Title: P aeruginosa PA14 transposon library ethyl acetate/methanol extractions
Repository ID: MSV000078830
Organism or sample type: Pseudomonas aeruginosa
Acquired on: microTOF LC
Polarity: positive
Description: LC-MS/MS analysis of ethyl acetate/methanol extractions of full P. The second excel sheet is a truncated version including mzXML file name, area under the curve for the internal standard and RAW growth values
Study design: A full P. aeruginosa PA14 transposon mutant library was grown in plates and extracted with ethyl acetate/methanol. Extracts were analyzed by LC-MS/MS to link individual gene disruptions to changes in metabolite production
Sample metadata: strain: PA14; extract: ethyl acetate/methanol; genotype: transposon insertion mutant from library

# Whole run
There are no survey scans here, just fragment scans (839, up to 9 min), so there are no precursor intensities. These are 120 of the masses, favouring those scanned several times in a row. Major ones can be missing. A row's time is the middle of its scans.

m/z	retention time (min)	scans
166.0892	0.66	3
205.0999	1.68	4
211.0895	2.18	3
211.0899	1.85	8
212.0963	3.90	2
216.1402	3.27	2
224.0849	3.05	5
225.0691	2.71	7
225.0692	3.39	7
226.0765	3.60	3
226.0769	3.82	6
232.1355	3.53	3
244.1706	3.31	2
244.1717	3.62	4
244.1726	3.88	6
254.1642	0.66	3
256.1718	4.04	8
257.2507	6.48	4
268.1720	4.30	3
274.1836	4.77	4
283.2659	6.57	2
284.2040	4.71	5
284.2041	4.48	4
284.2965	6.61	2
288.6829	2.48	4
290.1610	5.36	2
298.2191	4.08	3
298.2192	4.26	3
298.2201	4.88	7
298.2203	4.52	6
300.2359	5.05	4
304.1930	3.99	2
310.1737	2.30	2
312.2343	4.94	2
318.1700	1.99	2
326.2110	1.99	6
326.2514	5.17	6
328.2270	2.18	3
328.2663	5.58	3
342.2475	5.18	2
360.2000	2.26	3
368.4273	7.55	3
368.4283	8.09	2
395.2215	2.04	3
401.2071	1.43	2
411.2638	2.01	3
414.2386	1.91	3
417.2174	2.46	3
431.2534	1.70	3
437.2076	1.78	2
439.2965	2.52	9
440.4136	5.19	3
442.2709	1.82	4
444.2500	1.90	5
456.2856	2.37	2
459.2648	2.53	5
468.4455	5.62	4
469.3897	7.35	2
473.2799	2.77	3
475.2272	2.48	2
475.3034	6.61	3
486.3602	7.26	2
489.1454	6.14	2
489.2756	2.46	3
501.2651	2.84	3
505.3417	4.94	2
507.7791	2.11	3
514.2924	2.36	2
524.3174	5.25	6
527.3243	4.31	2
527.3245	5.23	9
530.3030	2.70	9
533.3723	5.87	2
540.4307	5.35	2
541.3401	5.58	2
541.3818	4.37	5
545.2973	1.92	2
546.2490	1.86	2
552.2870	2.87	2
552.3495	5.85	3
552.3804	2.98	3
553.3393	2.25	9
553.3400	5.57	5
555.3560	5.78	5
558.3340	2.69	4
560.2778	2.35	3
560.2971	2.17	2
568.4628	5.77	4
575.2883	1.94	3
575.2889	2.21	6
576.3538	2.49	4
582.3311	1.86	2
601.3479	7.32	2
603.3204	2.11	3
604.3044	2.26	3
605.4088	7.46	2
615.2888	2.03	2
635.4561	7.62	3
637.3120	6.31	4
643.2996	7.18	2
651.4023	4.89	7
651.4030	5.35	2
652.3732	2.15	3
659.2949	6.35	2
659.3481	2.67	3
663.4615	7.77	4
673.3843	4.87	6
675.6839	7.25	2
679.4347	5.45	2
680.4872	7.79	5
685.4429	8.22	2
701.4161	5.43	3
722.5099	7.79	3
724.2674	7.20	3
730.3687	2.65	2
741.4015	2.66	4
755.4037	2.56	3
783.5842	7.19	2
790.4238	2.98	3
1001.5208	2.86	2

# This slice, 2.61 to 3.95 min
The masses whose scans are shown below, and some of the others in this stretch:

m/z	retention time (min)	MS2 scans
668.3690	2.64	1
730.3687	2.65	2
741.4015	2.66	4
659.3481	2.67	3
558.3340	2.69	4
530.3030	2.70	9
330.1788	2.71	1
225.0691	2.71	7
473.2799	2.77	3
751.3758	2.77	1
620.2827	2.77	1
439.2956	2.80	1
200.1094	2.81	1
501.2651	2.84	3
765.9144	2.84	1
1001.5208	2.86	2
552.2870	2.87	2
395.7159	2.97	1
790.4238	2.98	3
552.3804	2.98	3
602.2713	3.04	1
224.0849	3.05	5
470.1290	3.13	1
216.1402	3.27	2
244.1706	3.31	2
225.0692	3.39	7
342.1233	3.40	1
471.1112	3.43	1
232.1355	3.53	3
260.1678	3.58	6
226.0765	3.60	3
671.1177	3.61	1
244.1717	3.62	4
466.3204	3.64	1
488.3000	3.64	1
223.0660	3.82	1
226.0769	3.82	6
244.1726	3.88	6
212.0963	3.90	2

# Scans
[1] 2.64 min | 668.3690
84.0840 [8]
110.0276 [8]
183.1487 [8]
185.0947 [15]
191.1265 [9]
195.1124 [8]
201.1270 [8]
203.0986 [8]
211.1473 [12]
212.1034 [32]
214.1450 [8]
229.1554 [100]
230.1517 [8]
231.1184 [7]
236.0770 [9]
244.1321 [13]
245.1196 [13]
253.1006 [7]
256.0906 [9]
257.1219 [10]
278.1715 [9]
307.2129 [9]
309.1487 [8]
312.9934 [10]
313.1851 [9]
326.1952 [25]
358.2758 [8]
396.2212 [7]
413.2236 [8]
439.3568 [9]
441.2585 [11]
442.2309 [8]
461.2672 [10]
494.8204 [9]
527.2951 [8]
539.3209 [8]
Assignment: Best ion formula, uncertain: C29H50N9O9+. This scan alone may not settle the call.
Annotated peaks: 183.1487 C10H19N2O+; 201.1270 C14H17O+; 211.1473 C16H19+; 212.1034 C9H14N3O3+; 214.1450 C11H20NO3+; 229.1554 C11H21N2O3+; 358.2758 C23H36NO2+

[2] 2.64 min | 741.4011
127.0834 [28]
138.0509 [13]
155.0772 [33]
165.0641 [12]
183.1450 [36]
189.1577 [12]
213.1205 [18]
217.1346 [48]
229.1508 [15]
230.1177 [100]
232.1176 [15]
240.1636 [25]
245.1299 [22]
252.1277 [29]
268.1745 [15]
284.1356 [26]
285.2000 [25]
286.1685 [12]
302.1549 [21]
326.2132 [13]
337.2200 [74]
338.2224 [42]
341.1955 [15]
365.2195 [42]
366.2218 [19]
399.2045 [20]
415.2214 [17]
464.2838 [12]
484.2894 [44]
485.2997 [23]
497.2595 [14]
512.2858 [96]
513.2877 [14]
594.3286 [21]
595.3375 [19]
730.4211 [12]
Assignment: Tentatively CCC(C)C(NC(=O)C1CCCN1C(=O)CNC(=O)C1CCCN1C(=O)C(N)Cc1ccccc1)C(=O)N1CCCC1C(=O)NC(CC(N)=O)C(=O)O or a related isomer (C36H52N8O9, [M+H]+).
Annotated peaks: 217.1346 C13H17N2O+; 230.1177 C14H16NO2+; 252.1277 C7H18N5O5+; 286.1685 C15H20N5O+

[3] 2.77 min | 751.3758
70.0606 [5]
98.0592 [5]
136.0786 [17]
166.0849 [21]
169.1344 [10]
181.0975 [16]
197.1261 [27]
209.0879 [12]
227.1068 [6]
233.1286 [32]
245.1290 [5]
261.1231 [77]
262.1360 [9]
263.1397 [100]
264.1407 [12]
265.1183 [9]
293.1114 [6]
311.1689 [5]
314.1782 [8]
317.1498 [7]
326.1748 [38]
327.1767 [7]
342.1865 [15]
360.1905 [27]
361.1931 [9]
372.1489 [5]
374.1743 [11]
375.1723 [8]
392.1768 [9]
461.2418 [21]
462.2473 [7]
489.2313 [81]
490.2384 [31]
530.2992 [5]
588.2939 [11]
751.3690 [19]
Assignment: Likely CC(C)C(NC(=O)C1CCCN1C(=O)C(N)Cc1ccc(O)cc1)C(=O)NC(CCC(=O)O)C(=O)N1CCCC1C(=O)NC(Cc1ccccc1)C(=O)O or a close isomer (C38H50N6O10, [M+H]+). Class: Carboxylic acids and derivatives.
Annotated peaks: 98.0592 C5H8NO+; 169.1344 C9H17N2O+; 181.0975 C9H13N2O2+; 209.0879 C5H13N4O5+; 227.1068 C15H15O2+; 233.1286 C13H17N2O2+; 245.1290 C14H17N2O2+; 261.1231 C14H17N2O3+; 262.1360 C17H16N3+; 263.1397 C14H19N2O3+; 751.3690 precursor

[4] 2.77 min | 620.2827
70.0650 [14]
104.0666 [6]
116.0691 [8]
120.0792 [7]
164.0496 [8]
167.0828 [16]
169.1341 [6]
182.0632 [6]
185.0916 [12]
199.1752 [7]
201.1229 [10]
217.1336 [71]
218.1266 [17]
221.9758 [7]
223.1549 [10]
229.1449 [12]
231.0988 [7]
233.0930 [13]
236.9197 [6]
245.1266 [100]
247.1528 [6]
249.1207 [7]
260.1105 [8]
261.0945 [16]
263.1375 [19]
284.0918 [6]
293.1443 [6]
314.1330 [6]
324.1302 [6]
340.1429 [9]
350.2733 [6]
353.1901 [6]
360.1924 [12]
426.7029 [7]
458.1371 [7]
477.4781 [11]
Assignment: Best ion formula, uncertain: C29H42N5O8S+. This scan alone may not settle the call.
Candidates for C29H41N5O8S [M+H]+, with the chance of each: CSCCC(NC(=O)C(N)CCC(=O)O)C(=O)N1CCCC1C(=O)NC(Cc1ccccc1)C(=O)N1CCCC1C(=O)O (in silico), p=0.14; none of these, p=0.86
Annotated peaks: 70.0650 C4H8N+; 120.0792 C8H10N+; 167.0828 C8H11N2O2+; 169.1341 C9H17N2O+; 182.0632 C9H12NOS+; 185.0916 C8H13N2O3+; 201.1229 C9H17N2O3+; 217.1336 C13H17N2O+

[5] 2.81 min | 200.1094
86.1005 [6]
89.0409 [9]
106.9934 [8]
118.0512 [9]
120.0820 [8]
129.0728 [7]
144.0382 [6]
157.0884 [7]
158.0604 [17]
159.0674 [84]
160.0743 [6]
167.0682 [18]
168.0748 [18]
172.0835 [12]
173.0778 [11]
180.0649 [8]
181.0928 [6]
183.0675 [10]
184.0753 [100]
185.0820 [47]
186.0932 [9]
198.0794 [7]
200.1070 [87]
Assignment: Probably not a sample metabolite as such: calcium adduct ion, CaC9H20O2+.

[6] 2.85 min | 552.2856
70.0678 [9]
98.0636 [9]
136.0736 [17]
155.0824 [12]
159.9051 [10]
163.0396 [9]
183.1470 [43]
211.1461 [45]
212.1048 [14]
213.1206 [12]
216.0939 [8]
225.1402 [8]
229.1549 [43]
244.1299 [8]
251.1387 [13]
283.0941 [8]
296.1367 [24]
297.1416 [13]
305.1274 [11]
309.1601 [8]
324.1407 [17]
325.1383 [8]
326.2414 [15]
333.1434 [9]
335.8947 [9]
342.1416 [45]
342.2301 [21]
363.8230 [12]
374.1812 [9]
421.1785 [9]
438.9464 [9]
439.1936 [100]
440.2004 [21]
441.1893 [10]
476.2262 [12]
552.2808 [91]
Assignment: C27H39N5NaO6+; most likely C27H39N5O6 as [M+Na]+. No structure assigned. This scan alone may not settle the call.
Candidates for C27H39N5O6 [M+Na]+, with the chance of each: CC(C)CC(NC(=O)C1CCCN1C(=O)C(Cc1ccccc1)NC(=O)C1CCCN1C(=O)CN)C(=O)O, p=0.04; CCC(C)C(NC(=O)C1CCCN1C(=O)C(Cc1ccccc1)NC(=O)C1CCCN1C(=O)CN)C(=O)O, p=0.04; CCC(C)C(NC(=O)C1CCCN1C(=O)C(Cc1ccccc1)NC(=O)CNC(=O)C1CCCN1)C(=O)O (in silico), p=0.04; none of these, p=0.88
Annotated peaks: 136.0736 C6H11NNaO+; 163.0396 C9H7O3+; 225.1402 C15H17N2+; 421.1785 C24H25N2O5+; 552.2808 precursor

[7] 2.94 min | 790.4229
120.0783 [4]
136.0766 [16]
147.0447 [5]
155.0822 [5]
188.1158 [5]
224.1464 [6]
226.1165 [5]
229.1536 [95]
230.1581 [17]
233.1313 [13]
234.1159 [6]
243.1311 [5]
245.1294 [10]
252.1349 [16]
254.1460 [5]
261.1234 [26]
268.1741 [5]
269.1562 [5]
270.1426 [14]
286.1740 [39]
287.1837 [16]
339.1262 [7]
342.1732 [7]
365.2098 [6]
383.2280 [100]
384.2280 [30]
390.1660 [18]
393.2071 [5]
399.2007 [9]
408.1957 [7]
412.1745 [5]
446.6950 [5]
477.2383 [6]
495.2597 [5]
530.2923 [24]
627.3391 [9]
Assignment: Tentatively CCC(C)C(NC(=O)C1CCCN1C(=O)CNC(=O)C1CCCN1C(=O)C(Cc1ccccc1)NC(=O)C1CCCN1C(=O)C(N)Cc1ccc(O)cc1)C(=O)O or a related isomer (C41H55N7O9, [M+H]+).
Annotated peaks: 136.0766 C8H10NO+; 147.0447 C9H7O2+; 155.0822 C7H11N2O2+; 229.1536 C11H21N2O3+; 233.1313 C18H17+; 245.1294 C14H17N2O2+; 252.1349 C12H18N3O3+; 254.1460 C7H20N5O5+; 261.1234 C14H17N2O3+

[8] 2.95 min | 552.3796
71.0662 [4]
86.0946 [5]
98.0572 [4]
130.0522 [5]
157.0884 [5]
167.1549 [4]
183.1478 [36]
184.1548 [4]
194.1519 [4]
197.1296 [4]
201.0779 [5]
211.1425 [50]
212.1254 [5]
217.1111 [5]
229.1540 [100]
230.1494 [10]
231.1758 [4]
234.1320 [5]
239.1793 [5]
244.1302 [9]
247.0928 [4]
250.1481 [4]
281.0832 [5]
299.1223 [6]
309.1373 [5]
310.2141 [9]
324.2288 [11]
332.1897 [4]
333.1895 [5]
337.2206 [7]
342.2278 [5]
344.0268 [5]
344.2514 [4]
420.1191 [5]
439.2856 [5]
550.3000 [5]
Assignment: Best ion formula, uncertain: C28H50N5O6+.
Candidates for C28H49N5O6 [M+H]+, with the chance of each: CCC(C)C(N)C(=O)N1CCCC1C(=O)NC(C(=O)N1CCCC1C(=O)NC(C(=O)O)C(C)CC)C(C)CC (in silico), p=0.13; none of these, p=0.87
Annotated peaks: 86.0946 C5H12N+; 197.1296 C10H17N2O2+; 212.1254 C6H18N3O5+; 229.1540 C11H21N2O3+; 230.1494 C10H20N3O3+; 234.1320 C10H20NO5+; 239.1793 C18H23+; 244.1302 C10H18N3O4+; 250.1481 C8H20N5O4+; 299.1223 C13H19N2O6+; 310.2141 C16H28N3O3+; 324.2288 C17H30N3O3+; 332.1897 C13H26N5O5+; 342.2278 C18H32NO5+; 344.2514 C17H34N3O4+

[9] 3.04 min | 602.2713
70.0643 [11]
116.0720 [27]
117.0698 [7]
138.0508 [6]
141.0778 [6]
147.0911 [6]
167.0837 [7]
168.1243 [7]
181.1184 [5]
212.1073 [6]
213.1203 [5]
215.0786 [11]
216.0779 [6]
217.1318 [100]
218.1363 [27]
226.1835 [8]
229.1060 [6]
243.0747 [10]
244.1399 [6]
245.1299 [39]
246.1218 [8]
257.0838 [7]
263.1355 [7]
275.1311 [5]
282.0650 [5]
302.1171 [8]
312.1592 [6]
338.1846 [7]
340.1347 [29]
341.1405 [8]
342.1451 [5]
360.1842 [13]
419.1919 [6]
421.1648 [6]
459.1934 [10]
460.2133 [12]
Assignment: C29H40N5O7S+; most likely C29H39N5O7S as [M+H]+. No structure assigned. This scan alone may not settle the call.
Candidates for C29H39N5O7S [M+H]+, with the chance of each: CSCCC(NC(=O)C1CCC(=O)N1)C(=O)N1CCCC1C(=O)NC(Cc1ccccc1)C(=O)N1CCCC1C(=O)O (in silico), p=0.14; none of these, p=0.86
Annotated peaks: 70.0643 C4H8N+; 116.0720 C5H10NO2+; 117.0698 C9H9+; 141.0778 C5H9N4O+; 147.0911 C9H11N2+; 168.1243 C7H14N5+; 181.1184 C6H17N2O4+; 213.1203 C5H17N4O5+; 244.1399 C9H18N5O3+

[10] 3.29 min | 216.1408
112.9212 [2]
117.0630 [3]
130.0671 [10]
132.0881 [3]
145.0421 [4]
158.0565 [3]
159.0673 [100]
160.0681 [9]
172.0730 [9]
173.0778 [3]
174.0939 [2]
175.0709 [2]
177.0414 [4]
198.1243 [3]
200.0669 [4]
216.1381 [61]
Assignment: Best ion formula, uncertain: C14H18NO+. This scan alone may not settle the call.

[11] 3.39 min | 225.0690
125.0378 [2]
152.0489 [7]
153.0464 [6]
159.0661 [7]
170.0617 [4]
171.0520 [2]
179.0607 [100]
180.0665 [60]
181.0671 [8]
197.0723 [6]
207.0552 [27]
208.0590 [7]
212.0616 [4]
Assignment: Best structure, with high confidence: phenazine-1-carboxylic acid, O=C(O)c1cccc2nc3ccccc3nc12 (C13H8N2O2, [M+H]+). Class: Diazanaphthalenes.
Candidates for C13H8N2O2 [M+H]+, with the chance of each: phenazine-1-carboxylic acid, O=C(O)c1cccc2nc3ccccc3nc12, p=0.96; none of these, p=0.04
Annotated peaks: 152.0489 C11H6N+ (loss of C2H3NO2); 179.0607 C12H7N2+ (loss of CH2O2); 197.0723 C12H9N2O+ (loss of CO); 207.0552 C13H7N2O+ (loss of H2O)

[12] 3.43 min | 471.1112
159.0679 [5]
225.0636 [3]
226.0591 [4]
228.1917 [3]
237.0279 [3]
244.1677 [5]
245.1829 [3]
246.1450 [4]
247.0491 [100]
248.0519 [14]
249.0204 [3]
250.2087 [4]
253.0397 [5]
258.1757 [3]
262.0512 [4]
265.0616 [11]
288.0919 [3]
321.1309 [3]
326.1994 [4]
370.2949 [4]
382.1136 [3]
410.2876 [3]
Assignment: Appears at about the same time as scan 11, and together they fit one molecule, C13H8N2O2, as [M+H]+ there and [2M+Na]+ here. So this ion is probably C26H16N4NaO4+.

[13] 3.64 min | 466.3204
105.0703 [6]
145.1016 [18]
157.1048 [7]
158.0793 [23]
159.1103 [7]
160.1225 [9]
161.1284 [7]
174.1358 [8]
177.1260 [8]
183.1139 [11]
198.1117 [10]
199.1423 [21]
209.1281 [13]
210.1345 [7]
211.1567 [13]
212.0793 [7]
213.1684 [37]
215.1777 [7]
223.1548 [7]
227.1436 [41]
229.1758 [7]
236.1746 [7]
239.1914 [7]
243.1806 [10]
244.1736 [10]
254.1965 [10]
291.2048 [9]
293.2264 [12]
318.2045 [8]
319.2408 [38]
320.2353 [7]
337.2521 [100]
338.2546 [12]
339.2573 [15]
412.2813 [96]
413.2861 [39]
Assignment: [M+H]+ of C26H43NO6, probably glycocholic acid, CC(CCC(=O)NCC(=O)O)C1CCC2C3C(O)CC4CC(O)CCC4(C)C3CC(O)C12C. Class: Steroids and steroid derivatives.
Candidates for C26H43NO6 [M+H]+, with the chance of each: glycocholic acid, CC(CCC(=O)NCC(=O)O)C1CCC2C3C(O)CC4CC(O)CCC4(C)C3CC(O)C12C, p=0.82; none of these, p=0.18
Annotated peaks: 105.0703 C8H9+; 145.1016 C11H13+; 158.0793 C7H12NO3+; 177.1260 C12H17O+; 198.1117 C10H16NO3+; 210.1345 C8H20NO5+; 215.1777 C16H23+; 223.1548 C10H23O5+; 227.1436 C16H19O+; 318.2045 C19H28NO3+; 319.2408 C24H31+; 320.2353 C23H30N+; 337.2521 C24H33O+

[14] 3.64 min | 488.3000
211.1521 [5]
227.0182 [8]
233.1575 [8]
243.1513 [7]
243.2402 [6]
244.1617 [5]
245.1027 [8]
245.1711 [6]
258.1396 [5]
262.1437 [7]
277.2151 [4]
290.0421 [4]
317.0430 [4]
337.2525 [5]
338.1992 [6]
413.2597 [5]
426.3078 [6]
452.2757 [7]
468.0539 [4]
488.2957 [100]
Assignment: Appears at about the same time as scan 13, and the two masses fit one molecule, C26H43NO6, as [M+H]+ there and [M+Na]+ here. That would make the ion C26H43NNaO6+.

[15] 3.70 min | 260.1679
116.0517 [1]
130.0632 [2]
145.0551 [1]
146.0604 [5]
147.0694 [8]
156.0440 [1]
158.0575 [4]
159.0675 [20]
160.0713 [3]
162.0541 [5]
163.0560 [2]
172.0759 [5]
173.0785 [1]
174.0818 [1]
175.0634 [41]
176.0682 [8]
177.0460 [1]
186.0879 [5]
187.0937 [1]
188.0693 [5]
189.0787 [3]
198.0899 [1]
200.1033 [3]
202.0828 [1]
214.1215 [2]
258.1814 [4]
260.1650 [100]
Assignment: Probably not a sample metabolite as such: calcium adduct ion, CaC15H26N+.

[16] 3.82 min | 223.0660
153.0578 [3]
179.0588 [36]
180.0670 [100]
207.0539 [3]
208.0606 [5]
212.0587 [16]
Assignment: Probably not a sample metabolite as such: calcium adduct ion, CaC10H15O3+.

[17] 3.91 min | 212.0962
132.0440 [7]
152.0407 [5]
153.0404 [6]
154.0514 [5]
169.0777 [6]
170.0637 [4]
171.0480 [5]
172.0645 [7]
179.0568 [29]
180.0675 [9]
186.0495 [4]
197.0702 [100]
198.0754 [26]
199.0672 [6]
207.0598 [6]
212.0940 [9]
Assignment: Probably not a sample metabolite as such: calcium adduct ion, CaC9H18NO2+.

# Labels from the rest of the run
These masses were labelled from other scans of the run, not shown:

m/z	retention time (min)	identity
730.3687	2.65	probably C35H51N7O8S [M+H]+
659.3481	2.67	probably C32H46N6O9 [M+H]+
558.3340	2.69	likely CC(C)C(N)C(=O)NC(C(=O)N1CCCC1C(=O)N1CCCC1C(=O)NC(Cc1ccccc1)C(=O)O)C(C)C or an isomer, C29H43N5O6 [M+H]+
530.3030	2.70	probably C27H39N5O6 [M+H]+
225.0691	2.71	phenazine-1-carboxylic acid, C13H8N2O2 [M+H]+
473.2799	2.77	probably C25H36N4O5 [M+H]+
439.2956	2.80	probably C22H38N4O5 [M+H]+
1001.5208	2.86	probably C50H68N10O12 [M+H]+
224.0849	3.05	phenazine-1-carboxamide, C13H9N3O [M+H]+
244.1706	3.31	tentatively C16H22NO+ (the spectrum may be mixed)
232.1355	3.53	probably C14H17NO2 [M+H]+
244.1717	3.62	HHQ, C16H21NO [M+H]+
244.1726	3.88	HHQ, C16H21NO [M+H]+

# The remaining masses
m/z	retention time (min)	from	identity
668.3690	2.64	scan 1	tentatively C29H50N9O9+
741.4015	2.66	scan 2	tentatively CCC(C)C(NC(=O)C1CCCN1C(=O)CNC(=O)C1CCCN1C(=O)C(N)Cc1ccccc1)C(=O)N1CCCC1C(=O)NC(CC(N)=O)C(=O)O or an isomer, C36H52N8O9 [M+H]+
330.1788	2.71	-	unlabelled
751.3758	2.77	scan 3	likely CC(C)C(NC(=O)C1CCCN1C(=O)C(N)Cc1ccc(O)cc1)C(=O)NC(CCC(=O)O)C(=O)N1CCCC1C(=O)NC(Cc1ccccc1)C(=O)O or an isomer, C38H50N6O10 [M+H]+
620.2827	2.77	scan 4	tentatively C29H42N5O8S+
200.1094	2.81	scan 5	probably a calcium adduct ion
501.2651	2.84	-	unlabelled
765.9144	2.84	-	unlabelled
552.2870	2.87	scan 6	probably C27H39N5O6 [M+Na]+
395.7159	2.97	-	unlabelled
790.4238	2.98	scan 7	tentatively CCC(C)C(NC(=O)C1CCCN1C(=O)CNC(=O)C1CCCN1C(=O)C(Cc1ccccc1)NC(=O)C1CCCN1C(=O)C(N)Cc1ccc(O)cc1)C(=O)O or an isomer, C41H55N7O9 [M+H]+
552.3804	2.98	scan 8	tentatively C28H50N5O6+
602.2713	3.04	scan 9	probably C29H39N5O7S [M+H]+
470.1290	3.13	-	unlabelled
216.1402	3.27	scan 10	tentatively C14H18NO+
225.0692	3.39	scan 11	phenazine-1-carboxylic acid, C13H8N2O2 [M+H]+
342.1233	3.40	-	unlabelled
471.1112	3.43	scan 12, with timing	probably [2M+Na]+ of the molecule that gives 225.0692 (phenazine-1-carboxylic acid)
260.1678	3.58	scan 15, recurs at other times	probably a calcium adduct ion (perhaps background, or a peak's tail)
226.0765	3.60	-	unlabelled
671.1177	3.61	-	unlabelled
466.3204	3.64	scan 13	likely glycocholic acid, C26H43NO6 [M+H]+
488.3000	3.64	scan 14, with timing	probably [M+Na]+ of the molecule that gives 466.3204 (likely glycocholic acid)
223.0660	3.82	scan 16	probably a calcium adduct ion
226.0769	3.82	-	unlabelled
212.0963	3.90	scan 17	probably a calcium adduct ion

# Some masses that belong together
- At 3.39 min, 2 masses probably come from one molecule, phenazine-1-carboxylic acid (C13H8N2O2): 225.0692 [M+H]+ and 471.1112 [2M+Na]+.
- At 3.64 min, 2 masses probably come from one molecule, likely glycocholic acid (C26H43NO6): 466.3204 [M+H]+ and 488.3000 [M+Na]+.